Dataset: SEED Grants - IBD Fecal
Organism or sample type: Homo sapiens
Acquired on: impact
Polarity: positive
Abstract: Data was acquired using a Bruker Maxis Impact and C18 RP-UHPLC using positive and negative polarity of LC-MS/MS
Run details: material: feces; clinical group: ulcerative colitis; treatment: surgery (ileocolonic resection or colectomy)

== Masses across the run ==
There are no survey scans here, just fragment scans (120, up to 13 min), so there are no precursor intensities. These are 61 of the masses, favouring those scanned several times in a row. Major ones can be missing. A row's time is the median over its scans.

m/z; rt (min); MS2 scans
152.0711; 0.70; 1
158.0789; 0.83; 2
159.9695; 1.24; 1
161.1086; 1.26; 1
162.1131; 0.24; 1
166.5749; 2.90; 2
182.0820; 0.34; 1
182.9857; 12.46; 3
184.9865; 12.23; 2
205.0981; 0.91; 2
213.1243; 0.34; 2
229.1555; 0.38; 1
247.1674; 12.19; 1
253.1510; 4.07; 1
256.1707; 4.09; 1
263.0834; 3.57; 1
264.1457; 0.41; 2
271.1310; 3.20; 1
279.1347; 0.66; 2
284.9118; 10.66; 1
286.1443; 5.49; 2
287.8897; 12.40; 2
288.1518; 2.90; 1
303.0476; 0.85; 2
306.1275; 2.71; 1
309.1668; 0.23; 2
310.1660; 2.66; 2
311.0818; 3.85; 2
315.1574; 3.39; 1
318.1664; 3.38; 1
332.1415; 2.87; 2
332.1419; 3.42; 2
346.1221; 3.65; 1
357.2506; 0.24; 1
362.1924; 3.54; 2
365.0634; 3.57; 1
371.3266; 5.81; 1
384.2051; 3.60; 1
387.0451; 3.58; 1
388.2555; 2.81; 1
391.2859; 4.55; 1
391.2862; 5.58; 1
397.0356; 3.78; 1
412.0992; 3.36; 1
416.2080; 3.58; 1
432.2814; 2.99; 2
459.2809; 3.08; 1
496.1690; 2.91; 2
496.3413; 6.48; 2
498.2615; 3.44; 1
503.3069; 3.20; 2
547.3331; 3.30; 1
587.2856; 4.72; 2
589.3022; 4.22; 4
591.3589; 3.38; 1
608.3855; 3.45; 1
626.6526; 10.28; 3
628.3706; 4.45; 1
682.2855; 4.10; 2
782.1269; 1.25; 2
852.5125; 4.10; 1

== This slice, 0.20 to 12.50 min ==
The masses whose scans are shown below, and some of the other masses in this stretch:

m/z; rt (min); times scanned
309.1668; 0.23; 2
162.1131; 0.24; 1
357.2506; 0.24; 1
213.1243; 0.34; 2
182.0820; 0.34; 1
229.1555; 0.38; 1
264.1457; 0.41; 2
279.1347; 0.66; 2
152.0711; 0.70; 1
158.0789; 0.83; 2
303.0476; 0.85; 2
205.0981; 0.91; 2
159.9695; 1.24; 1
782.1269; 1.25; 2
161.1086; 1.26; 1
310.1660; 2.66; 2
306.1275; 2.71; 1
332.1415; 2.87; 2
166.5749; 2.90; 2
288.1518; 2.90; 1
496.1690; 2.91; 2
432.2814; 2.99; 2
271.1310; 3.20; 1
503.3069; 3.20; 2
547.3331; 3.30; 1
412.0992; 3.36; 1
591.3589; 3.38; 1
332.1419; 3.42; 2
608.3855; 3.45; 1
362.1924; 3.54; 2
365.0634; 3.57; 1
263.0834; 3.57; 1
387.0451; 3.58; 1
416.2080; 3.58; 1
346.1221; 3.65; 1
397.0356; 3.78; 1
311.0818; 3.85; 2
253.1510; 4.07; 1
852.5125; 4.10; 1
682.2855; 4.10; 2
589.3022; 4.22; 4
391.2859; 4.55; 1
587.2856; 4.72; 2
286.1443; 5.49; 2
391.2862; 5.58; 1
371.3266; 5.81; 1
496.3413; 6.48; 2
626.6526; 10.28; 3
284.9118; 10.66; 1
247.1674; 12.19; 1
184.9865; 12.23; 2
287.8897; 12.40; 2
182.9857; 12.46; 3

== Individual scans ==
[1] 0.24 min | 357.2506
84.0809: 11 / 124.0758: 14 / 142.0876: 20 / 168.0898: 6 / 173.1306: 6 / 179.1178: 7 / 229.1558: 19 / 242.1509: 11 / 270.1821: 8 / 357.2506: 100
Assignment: Best ion formula, uncertain: C17H33N4O4+. The call may need more than this one scan. Estimated probability 0.53.
Peak formulas, by exact mass:
- 84.0809: C5H10N+
- 124.0758: C7H10NO+
- 142.0876: C7H12NO2+
- 168.0898: C8H12N2O2+•
- 179.1178: C10H15N2O+ (C7H18N2O3 lost)
- 229.1558: C11H21N2O3+ (C6H12N2O lost)
- 242.1509: C11H20N3O3+ (C6H13NO lost)
- 270.1821: C13H24N3O3+ (C4H9NO lost)
- 357.2506: C17H33N4O4+ precursor

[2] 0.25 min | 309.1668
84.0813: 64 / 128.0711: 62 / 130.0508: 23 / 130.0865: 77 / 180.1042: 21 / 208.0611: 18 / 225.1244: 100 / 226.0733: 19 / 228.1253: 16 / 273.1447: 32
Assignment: [M+H]+ of C12H24N2O7, probably fructosyl-lysine, NC(CCCCNCC(=O)C(O)C(O)C(O)CO)C(=O)O. Estimated probability 0.74.
Possible structures for C12H24N2O7 [M+H]+ (probability):
- fructosyl-lysine, NC(CCCCNCC(=O)C(O)C(O)C(O)CO)C(=O)O, p=0.74
- not listed, p=0.26
Peak formulas, by exact mass:
- 84.0813: C5H10N+
- 128.0711: C6H10NO2+ (C6H15NO5 lost)
- 130.0508: C5H8NO3+ (C7H17NO4 lost)
- 130.0865: C6H12NO2+ (C6H13NO5 lost)
- 225.1244: C11H17N2O3+
- 273.1447: C12H21N2O5+ (2 H2O lost)

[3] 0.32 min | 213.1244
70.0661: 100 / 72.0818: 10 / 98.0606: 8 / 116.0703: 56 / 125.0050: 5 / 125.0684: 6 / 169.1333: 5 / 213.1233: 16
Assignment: [M+H]+ of C10H16N2O3; a weak lead is Pro-Pro, O=C(O)C1CCCN1C(=O)C1CCCN1 or something close to it. Estimated probability 0.57. Class: Carboxylic acids and derivatives.
Peak formulas, by exact mass:
- 70.0661: C4H8N+ (C6H9NO3 lost)
- 72.0818: C4H10N+ (C6H7NO3 lost)
- 98.0606: C5H8NO+ (C5H9NO2 lost)
- 116.0703: C5H10NO2+ (C5H7NO lost)
- 169.1333: C9H17N2O+ (CO2 lost)
- 213.1233: C10H17N2O3+ precursor

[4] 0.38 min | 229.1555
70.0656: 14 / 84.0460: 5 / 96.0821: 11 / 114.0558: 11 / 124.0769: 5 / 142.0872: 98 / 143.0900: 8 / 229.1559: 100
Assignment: [M]+ of C11H21N2O3; best candidate, uncertain: Tmap, CC(C(=O)N1CCCC1C(=O)[O-])[N+](C)(C)C. Estimated probability 0.68.
Possible structures (probability):
- Tmap, CC(C(=O)N1CCCC1C(=O)[O-])[N+](C)(C)C as [M]+, p=0.68
- C[N+](C)(C)CCC(=O)N1CCCC1C(=O)O as [M]+ (in silico), p=0.03
- not listed, p=0.29
Peak formulas, by exact mass:
- 70.0656: C4H8N+ (C7H13NO3 lost)
- 96.0821: C6H10N+ (C5H11NO3 lost)
- 114.0558: C5H8NO2+ (C6H13NO lost)
- 124.0769: C7H10NO+ (C4H11NO2 lost)
- 142.0872: C7H12NO2+ (C4H9NO lost)
- 229.1559: C11H21N2O3+ precursor

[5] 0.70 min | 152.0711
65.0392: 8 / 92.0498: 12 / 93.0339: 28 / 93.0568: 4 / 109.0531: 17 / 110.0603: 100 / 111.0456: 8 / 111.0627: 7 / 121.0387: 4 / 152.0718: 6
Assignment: [M+H]+ of C8H9NO2, probably Acetaminophen, CC(=O)Nc1ccc(O)cc1. Estimated probability 0.90.
Possible structures for C8H9NO2 [M+H]+ (probability):
- Acetaminophen, CC(=O)Nc1ccc(O)cc1, p=0.90
- not listed, p=0.10
Peak formulas, by exact mass:
- 65.0392: C5H5+ (C3H5NO2 lost)
- 92.0498: C6H6N+ (C2H4O2 lost)
- 93.0339: C6H5O+ (C2H5NO lost)
- 109.0531: C6H7NO+•
- 110.0603: C6H8NO+ (C2H2O lost)
- 152.0718: C8H10NO2+ precursor

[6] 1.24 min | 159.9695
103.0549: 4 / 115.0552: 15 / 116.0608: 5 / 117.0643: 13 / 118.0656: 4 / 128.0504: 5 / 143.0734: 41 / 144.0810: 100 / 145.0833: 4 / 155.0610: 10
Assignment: No confident formula. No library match.

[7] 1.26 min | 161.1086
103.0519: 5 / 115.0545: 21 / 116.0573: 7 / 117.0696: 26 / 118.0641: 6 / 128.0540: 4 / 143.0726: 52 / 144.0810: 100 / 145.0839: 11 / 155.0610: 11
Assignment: [M+H]+ of C10H12N2, probably Tryptamine, NCCc1c[nH]c2ccccc12. Estimated probability 0.83.
Possible structures for C10H12N2 [M+H]+ (probability):
- Tryptamine, NCCc1c[nH]c2ccccc12, p=0.83
- not listed, p=0.17
Peak formulas, by exact mass:
- 115.0545: C9H7+ (CH6N2 lost)
- 117.0696: C9H9+ (CH4N2 lost)
- 143.0726: C10H9N+•
- 144.0810: C10H10N+ (NH3 lost)

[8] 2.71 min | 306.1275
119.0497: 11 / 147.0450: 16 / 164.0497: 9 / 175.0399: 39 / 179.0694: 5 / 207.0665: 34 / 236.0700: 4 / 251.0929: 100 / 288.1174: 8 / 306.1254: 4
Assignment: Best ion formula, uncertain: C15H17FN3O3+. This scan alone may not settle the call.

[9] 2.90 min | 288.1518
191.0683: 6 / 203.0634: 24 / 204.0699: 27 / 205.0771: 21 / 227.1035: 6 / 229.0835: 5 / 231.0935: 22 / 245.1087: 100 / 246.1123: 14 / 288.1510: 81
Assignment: [M+H]+ of C16H18FN3O, probably 1-cyclopropyl-6-fluoro-7-piperazin-1-ylquinolin-4-one, O=c1ccn(C2CC2)c2cc(N3CCNCC3)c(F)cc12. Estimated probability 0.76. Class: Quinolines and derivatives.
Possible structures for C16H18FN3O [M+H]+ (probability):
- 1-cyclopropyl-6-fluoro-7-piperazin-1-ylquinolin-4-one, O=c1ccn(C2CC2)c2cc(N3CCNCC3)c(F)cc12, p=0.76
- not listed, p=0.24
Peak formulas, by exact mass:
- 203.0634: C11H8FN2O+ (C5H11N lost)
- 204.0699: C11H9FN2O+•
- 205.0771: C11H10FN2O+ (C5H9N lost)
- 231.0935: C13H12FN2O+ (C3H7N lost)
- 245.1087: C14H14FN2O+ (C2H5N lost)
- 288.1510: C16H19FN3O+ precursor

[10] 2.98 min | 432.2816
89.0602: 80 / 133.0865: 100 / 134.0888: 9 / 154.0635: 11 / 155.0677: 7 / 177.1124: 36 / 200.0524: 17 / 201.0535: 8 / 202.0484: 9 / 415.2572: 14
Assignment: [M+NH4]+ of C18H38O10, probably Nonaethylene glycol, OCCOCCOCCOCCOCCOCCOCCOCCOCCO. Estimated probability 0.84. Class: Organooxygen compounds.
Possible structures for C18H38O10 [M+NH4]+ (probability):
- Nonaethylene glycol, OCCOCCOCCOCCOCCOCCOCCOCCOCCO, p=0.84
- not listed, p=0.16
Peak formulas, by exact mass:
- 89.0602: C4H9O2+
- 133.0865: C6H13O3+
- 154.0635: C8H10O3+•
- 177.1124: C8H17O4+
- 415.2572: C18H39O10+ (NH3 lost)

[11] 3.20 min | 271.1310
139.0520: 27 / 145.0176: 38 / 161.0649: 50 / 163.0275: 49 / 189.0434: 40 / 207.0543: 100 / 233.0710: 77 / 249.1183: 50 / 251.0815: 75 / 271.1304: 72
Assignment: Reads as calcium adduct ion (CaC9H24N2O3Na+). Estimated probability 0.55.

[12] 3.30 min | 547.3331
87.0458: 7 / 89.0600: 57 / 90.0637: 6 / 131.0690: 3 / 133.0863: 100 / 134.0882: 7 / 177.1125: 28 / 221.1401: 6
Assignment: [M+H]+ of C24H50O13; best candidate, uncertain: dodecaethylene glycol, OCCOCCOCCOCCOCCOCCOCCOCCOCCOCCOCCOCCO. Estimated probability 0.69.
Possible structures for C24H50O13 [M+H]+ (probability):
- dodecaethylene glycol, OCCOCCOCCOCCOCCOCCOCCOCCOCCOCCOCCOCCO, p=0.69
- not listed, p=0.31
Peak formulas, by exact mass:
- 89.0600: C4H9O2+
- 133.0863: C6H13O3+
- 177.1125: C8H17O4+
- 221.1401: C10H21O5+

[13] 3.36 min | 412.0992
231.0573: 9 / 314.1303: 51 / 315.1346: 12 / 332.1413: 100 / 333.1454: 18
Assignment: [M+H]+ of C17H18FN3O6S, probably sulfociprofloxacin, O=C(O)c1cn(C2CC2)c2cc(N3CCN(S(=O)(=O)O)CC3)c(F)cc2c1=O. Estimated probability 0.77.
Possible structures for C17H18FN3O6S [M+H]+ (probability):
- sulfociprofloxacin, O=C(O)c1cn(C2CC2)c2cc(N3CCN(S(=O)(=O)O)CC3)c(F)cc2c1=O, p=0.77
- not listed, p=0.23
Peak formulas, by exact mass:
- 314.1303: C17H17FN3O2+ (H2O4S lost)
- 332.1413: C17H19FN3O3+ (SO3 lost)

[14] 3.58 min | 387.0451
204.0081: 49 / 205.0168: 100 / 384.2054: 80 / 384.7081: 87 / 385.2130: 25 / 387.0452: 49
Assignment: Ion formula C16H16N2NaO4S2+; adduct and structure open. Another ion of the same compound would help confirm this.

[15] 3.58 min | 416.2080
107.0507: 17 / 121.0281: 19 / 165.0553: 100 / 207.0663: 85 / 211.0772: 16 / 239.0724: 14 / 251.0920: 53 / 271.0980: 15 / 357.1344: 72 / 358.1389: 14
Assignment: Best ion formula, uncertain: C23H30NO6+. Estimated probability 0.55.
Peak formulas, by exact mass:
- 121.0281: C7H5O2+
- 165.0553: C9H9O3+
- 207.0663: C11H11O4+
- 211.0772: C14H11O2+
- 239.0724: C15H11O3+ (C8H19NO3 lost)
- 251.0920: C13H15O5+ (C10H15NO lost)
- 271.0980: C16H15O4+ (C7H15NO2 lost)
- 357.1344: C20H21O6+ (C3H9N lost)

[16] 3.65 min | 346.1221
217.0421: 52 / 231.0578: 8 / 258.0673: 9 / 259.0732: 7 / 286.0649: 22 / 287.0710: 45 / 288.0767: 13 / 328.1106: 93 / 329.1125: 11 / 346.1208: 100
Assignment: [M+H]+ of C17H16FN3O4, probably 3-oxociprofloxacin, O=C1CN(c2cc3c(cc2F)c(=O)c(C(=O)O)cn3C2CC2)CCN1. Estimated probability 0.72.
Possible structures for C17H16FN3O4 [M+H]+ (probability):
- 3-oxociprofloxacin, O=C1CN(c2cc3c(cc2F)c(=O)c(C(=O)O)cn3C2CC2)CCN1, p=0.72
- not listed, p=0.28
Peak formulas, by exact mass:
- 217.0421: C11H6FN2O2+ (C6H11NO2 lost)
- 231.0578: C12H8FN2O2+ (C5H9NO2 lost)
- 259.0732: C13H11N2O4+ (C4H6FN lost)
- 328.1106: C17H15FN3O3+ (H2O lost)
- 346.1208: C17H17FN3O4+ precursor

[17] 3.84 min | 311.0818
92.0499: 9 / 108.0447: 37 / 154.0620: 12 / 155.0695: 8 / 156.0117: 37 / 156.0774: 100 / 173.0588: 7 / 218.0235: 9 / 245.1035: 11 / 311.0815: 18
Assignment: [M+H]+ of C12H14N4O4S, probably Sulfadimethoxine, COc1cc(NS(=O)(=O)c2ccc(N)cc2)nc(OC)n1. Estimated probability 0.79.
Possible structures for C12H14N4O4S [M+H]+ (probability):
- Sulfadimethoxine, COc1cc(NS(=O)(=O)c2ccc(N)cc2)nc(OC)n1, p=0.79
- sulphamoprine, COc1cc(OC)nc(NS(=O)(=O)c2ccc(N)cc2)n1, p=0.09
- Sulfadoxine, COc1ncnc(NS(=O)(=O)c2ccc(N)cc2)c1OC, p=0.05
- not listed, p=0.07
Peak formulas, by exact mass:
- 92.0499: C6H6N+
- 108.0447: C6H6NO+
- 154.0620: C6H8N3O2+ (C6H7NO2S lost)
- 156.0117: C6H6NO2S+ (C6H9N3O2 lost)
- 156.0774: C6H10N3O2+ (C6H5NO2S lost)
- 218.0235: C6H8N3O4S+ (C6H7N lost)
- 245.1035: C12H13N4O2+ (H2O2S lost)
- 311.0815: C12H15N4O4S+ precursor

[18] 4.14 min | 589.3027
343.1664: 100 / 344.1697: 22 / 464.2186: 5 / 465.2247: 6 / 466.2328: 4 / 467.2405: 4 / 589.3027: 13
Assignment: [M+H]+ of C33H40N4O6; best candidate, uncertain: C=CC1=C(C)C(CC2=NC(=Cc3[nH]c(CC4NC(=O)C(C)=C4CC)c(C)c3CCC(=O)O)C(CCC(=O)O)=C2C)NC1=O. Estimated probability 0.55. Class: Tetrapyrroles and derivatives.
Possible structures for C33H40N4O6 [M+H]+ (probability):
- C=CC1=C(C)C(CC2=NC(=Cc3[nH]c(CC4NC(=O)C(C)=C4CC)c(C)c3CCC(=O)O)C(CCC(=O)O)=C2C)NC1=O, p=0.55
- not listed, p=0.45
Peak formulas, by exact mass:
- 343.1664: C19H23N2O4+
- 464.2186: C26H30N3O5+ (C7H11NO lost)
- 466.2328: C26H32N3O5+ (C7H9NO lost)
- 589.3027: C33H41N4O6+ precursor

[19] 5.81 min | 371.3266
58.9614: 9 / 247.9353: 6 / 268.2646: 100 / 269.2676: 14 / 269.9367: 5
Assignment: Ion formula C21H43N2O3+; adduct and structure open. This scan alone may not settle the call. Estimated probability 0.93.
Peak formulas, by exact mass:
- 268.2646: C17H34NO+ (C4H9NO2 lost)

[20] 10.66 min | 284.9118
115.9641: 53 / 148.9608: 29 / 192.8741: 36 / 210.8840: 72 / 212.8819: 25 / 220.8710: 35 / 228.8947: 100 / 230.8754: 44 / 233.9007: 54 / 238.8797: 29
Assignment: Reads as inorganic or metal-containing ion. Estimated probability 0.80.

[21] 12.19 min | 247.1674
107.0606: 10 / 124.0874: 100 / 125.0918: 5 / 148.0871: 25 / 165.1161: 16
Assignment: Best ion formula, uncertain: C12H19N6+. Estimated probability 0.74.
Peak formulas, by exact mass:
- 107.0606: C6H7N2+ (C6H12N4 lost)
- 124.0874: C6H10N3+ (C6H9N3 lost)
- 148.0871: C8H10N3+ (C4H9N3 lost)

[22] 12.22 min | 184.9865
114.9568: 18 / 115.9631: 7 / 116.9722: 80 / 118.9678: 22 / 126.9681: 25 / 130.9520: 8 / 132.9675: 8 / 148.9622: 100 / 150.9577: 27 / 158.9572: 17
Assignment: Reads as inorganic or metal-containing ion. Estimated probability 0.80.

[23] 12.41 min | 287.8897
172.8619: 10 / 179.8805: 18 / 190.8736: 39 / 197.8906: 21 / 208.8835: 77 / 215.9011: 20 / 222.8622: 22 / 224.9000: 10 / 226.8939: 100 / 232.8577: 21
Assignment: Reads as inorganic or metal-containing ion. Estimated probability 0.80.

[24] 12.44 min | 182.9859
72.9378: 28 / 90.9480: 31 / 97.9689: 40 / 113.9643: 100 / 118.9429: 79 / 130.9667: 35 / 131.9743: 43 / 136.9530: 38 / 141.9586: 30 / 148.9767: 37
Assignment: Reads as inorganic or metal-containing ion. Estimated probability 0.80.

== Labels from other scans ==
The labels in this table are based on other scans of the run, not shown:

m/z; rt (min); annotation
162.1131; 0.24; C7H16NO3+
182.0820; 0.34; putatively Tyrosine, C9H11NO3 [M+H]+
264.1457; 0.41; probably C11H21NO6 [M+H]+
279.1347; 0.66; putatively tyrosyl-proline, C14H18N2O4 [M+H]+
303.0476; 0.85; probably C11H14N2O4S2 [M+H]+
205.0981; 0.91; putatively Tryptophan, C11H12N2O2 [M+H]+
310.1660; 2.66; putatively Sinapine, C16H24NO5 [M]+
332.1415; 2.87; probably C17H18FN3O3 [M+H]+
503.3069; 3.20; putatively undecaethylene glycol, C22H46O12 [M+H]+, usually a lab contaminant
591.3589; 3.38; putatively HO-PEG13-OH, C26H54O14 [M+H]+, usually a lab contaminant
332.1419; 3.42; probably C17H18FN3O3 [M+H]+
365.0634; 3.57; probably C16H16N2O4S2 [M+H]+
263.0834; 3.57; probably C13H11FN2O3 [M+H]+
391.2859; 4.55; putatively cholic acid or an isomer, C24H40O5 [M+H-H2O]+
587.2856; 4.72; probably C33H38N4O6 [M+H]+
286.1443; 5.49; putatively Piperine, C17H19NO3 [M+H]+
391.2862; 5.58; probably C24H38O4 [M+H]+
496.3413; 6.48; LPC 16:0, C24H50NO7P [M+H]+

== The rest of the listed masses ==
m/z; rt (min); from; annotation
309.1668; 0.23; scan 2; likely fructosyl-lysine, C12H24N2O7 [M+H]+
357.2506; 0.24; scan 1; tentatively C17H33N4O4+
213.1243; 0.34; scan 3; tentatively Pro-Pro or an isomer, C10H16N2O3 [M+H]+
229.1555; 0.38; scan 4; tentatively Tmap, C11H21N2O3 [M]+
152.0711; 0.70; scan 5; likely Acetaminophen, C8H9NO2 [M+H]+
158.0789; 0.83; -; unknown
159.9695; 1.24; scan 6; unknown
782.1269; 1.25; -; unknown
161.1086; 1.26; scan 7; likely Tryptamine, C10H12N2 [M+H]+
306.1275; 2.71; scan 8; tentatively C15H17FN3O3+
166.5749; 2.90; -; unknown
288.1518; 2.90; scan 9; likely 1-cyclopropyl-6-fluoro-7-piperazin-1-ylquinolin-4-one, C16H18FN3O [M+H]+
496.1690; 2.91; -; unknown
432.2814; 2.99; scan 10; likely Nonaethylene glycol, C18H38O10 [M+NH4]+, usually a lab contaminant
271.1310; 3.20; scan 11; probably a calcium adduct ion
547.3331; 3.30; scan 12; tentatively dodecaethylene glycol, C24H50O13 [M+H]+, usually a lab contaminant
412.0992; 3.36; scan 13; likely sulfociprofloxacin, C17H18FN3O6S [M+H]+
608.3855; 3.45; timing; probably [M+NH4]+ of the molecule that gives 591.3589 (putatively HO-PEG13-OH), usually a lab contaminant
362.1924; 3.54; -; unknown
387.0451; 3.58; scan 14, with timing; probably [M+Na]+ of the molecule that gives 365.0634 (C16H16N2O4S2)
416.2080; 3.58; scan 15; tentatively C23H30NO6+
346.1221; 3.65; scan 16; likely 3-oxociprofloxacin, C17H16FN3O4 [M+H]+
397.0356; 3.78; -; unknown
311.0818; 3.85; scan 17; likely Sulfadimethoxine, C12H14N4O4S [M+H]+, often an added standard
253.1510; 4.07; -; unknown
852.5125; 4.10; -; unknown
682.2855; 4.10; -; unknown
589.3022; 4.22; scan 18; tentatively C=CC1=C(C)C(CC2=NC(=Cc3[nH]c(CC4NC(=O)C(C)=C4CC)c(C)c3CCC(=O)O)C(CCC(=O)O)=C2C)NC1=O, C33H40N4O6 [M+H]+
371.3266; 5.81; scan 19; probably C21H43N2O3+
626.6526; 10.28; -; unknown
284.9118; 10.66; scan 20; probably an inorganic or metal-containing ion
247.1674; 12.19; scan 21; tentatively C12H19N6+
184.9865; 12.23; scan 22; probably an inorganic or metal-containing ion
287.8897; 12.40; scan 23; probably an inorganic or metal-containing ion
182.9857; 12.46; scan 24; probably an inorganic or metal-containing ion

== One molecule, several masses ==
- At 3.38 min, 2 masses probably come from one molecule, putatively HO-PEG13-OH (C26H54O14), usually a lab contaminant: 591.3589 [M+H]+ and 608.3855 [M+NH4]+.
- At 3.57 min, 2 masses probably come from one molecule, C16H16N2O4S2: 365.0634 [M+H]+ and 387.0451 [M+Na]+.